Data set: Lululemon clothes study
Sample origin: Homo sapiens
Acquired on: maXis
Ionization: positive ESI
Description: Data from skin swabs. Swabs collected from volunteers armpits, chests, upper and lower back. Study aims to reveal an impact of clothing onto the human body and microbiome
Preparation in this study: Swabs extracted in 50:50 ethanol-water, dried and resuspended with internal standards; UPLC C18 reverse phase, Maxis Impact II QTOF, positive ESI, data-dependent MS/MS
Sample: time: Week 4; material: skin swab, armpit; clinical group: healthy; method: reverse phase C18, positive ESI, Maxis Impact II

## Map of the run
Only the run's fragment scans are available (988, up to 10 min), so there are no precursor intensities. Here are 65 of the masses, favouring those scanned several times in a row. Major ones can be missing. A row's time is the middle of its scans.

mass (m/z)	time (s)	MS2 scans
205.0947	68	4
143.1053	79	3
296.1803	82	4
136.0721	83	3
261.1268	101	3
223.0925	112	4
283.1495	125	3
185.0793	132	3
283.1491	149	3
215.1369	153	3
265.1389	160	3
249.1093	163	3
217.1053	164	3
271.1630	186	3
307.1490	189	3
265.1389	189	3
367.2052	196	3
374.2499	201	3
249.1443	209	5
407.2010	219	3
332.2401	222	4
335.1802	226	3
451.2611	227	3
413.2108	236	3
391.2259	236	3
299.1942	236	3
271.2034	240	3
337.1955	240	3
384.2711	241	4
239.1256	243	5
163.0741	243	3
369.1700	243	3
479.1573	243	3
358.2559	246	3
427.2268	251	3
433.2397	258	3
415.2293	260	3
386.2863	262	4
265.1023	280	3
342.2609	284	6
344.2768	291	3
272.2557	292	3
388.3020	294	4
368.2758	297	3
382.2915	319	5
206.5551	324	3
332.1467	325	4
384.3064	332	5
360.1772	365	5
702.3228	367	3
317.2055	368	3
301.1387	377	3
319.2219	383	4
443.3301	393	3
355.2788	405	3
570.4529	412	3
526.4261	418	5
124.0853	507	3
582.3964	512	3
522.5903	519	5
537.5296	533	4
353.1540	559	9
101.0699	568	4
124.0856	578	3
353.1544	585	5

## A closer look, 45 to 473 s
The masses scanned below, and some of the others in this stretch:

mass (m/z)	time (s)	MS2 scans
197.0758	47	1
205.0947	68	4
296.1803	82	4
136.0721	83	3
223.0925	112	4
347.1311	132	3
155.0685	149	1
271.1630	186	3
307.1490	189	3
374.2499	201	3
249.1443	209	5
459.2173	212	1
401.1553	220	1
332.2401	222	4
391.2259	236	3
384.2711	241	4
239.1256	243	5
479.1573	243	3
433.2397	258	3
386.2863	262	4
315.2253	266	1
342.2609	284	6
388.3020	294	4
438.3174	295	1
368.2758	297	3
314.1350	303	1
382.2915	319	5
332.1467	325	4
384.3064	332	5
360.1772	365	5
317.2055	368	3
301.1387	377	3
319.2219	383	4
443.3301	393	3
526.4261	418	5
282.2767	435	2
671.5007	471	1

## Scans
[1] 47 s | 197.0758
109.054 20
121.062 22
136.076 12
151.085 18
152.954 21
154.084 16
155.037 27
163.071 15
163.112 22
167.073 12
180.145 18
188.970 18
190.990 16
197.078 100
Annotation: Best ion formula, uncertain: C8H14NaO4+. This scan alone may not settle the call. Much of the strong signal is not assigned to this ion.

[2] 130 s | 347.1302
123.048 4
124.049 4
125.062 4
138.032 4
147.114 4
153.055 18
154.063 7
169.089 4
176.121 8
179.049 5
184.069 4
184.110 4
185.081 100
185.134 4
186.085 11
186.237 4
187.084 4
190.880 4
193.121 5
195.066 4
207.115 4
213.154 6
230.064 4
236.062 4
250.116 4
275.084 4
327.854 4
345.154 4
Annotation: Best ion formula, uncertain: C15H23O9+.
Peaks:
  153.055 = C8H9O3+
  179.049 = C13H7O+
  185.081 = C9H13O4+
  193.121 = C12H17O2+
  195.066 = C10H11O4+

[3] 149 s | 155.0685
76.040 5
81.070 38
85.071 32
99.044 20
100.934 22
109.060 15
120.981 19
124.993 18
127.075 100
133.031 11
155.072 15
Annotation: Composition C8H11O3+; not identified further. This scan alone may not settle the call.
Peaks:
  81.070 = C6H9+ loss of C2H2O3
  99.044 = C5H7O2+ loss of C3H4O
  127.075 = C7H11O2+ loss of CO
  155.072 = C8H11O3+ (precursor)

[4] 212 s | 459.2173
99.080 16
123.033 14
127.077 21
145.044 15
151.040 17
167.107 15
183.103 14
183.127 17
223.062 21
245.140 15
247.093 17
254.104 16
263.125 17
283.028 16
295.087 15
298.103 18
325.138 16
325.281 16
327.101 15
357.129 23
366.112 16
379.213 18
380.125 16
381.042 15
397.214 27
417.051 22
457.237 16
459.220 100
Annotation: Best ion formula, uncertain: C20H36NaO10+. This ion alone may not settle the call.

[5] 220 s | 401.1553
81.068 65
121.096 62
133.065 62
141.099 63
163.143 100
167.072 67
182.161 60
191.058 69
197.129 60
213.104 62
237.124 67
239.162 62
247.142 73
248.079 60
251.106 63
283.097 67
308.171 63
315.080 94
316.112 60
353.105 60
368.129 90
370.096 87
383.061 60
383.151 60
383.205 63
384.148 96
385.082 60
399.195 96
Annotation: Best ion formula, uncertain: C22H25O7+. This scan alone may not settle the call. Much of the strong signal is not assigned to this ion.

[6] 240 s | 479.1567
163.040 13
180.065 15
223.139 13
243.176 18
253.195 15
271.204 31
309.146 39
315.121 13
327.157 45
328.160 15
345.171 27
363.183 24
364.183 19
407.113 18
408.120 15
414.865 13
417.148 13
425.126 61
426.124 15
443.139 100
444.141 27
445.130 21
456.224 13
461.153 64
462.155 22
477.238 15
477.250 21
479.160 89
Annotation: Losses from the precursor: 2 H2O to 443.139, 3 H2O to 425.126.

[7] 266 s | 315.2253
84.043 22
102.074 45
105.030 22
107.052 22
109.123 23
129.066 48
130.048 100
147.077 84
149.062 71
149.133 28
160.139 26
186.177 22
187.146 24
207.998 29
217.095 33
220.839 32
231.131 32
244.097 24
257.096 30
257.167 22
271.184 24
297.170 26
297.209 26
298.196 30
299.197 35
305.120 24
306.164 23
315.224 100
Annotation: Composition C16H31N2O4+; not identified further. This scan alone may not settle the call.

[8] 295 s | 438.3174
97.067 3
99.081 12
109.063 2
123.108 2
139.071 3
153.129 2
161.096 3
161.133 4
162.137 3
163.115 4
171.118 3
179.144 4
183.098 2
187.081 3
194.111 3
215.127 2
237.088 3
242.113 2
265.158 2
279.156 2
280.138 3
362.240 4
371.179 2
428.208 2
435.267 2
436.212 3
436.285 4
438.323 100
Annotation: Small ions: 153.129 C10H17O+, 97.067 C6H9O+.

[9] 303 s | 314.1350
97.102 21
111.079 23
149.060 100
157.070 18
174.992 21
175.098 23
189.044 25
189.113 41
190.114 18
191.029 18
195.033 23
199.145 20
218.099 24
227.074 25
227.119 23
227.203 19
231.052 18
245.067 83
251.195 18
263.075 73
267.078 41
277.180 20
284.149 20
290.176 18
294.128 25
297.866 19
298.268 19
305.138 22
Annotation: Losses from the precursor: HF to 294.128. Small ions: 97.102 C7H13+.

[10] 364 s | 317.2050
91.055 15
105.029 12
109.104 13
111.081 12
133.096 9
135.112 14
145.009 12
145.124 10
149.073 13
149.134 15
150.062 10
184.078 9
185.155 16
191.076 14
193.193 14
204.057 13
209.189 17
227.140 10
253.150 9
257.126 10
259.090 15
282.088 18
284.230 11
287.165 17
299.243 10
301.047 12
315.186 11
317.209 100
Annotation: Best ion formula, uncertain: C18H30NaO3+. This ion alone may not settle the call.

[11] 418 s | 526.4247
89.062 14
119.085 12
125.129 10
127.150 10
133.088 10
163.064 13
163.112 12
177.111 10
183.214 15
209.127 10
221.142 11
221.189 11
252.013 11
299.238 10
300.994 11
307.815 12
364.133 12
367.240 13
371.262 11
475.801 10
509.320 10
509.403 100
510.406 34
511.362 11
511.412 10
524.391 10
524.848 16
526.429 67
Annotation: Best ion formula, uncertain: C27H60NO8+. This scan alone may not settle the call.
Peaks:
  119.085 = C9H11+
  127.150 = C9H19+
  163.112 = C11H15O+
  221.189 = C15H25O+
  509.403 = C27H57O8+ loss of NH3
  526.429 = C27H60NO8+ (precursor)

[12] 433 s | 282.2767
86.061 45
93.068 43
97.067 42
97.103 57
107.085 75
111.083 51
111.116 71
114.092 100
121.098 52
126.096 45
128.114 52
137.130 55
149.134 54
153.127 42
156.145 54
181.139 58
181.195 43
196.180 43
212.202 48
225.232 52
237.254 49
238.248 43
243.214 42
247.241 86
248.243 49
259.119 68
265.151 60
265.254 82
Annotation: Best ion formula, uncertain: C18H36NO+.

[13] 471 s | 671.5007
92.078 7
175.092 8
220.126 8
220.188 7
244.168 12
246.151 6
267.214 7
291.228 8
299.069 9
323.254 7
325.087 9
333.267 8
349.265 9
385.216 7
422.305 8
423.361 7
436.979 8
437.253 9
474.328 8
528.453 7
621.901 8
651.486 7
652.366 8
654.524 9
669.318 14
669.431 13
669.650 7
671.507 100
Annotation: Best ion formula, uncertain: C36H72NaO9+. This ion alone may not settle the call.

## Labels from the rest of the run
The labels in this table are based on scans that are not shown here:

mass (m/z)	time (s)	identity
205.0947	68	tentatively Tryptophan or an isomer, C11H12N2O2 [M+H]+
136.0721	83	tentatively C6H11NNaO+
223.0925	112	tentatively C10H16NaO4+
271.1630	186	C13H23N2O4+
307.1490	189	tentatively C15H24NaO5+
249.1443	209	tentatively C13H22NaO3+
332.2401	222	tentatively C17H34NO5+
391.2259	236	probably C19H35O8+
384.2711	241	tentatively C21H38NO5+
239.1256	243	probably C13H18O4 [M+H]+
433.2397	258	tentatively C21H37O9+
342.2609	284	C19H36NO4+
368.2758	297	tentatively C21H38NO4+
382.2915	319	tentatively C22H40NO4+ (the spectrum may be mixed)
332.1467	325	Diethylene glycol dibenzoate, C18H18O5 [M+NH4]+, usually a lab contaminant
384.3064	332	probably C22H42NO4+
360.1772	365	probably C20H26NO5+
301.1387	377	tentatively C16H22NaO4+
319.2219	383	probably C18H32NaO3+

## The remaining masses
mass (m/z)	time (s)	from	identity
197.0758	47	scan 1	tentatively C8H14NaO4+ (the spectrum may be mixed)
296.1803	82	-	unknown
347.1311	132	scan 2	tentatively C15H23O9+
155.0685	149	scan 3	probably C8H11O3+
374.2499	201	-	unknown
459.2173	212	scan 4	tentatively C20H36NaO10+
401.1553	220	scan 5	tentatively C22H25O7+ (the spectrum may be mixed)
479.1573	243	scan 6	unknown
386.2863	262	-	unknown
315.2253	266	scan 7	probably C16H31N2O4+
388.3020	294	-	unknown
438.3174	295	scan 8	unknown
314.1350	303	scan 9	unknown
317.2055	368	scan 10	tentatively C18H30NaO3+
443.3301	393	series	likely a PEG-type polymer or detergent, one of a series 44.026 Da apart in neutral mass
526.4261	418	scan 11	tentatively C27H60NO8+, in a PEG-type series, so probably a contaminant
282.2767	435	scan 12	tentatively C18H36NO+
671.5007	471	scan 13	tentatively C36H72NaO9+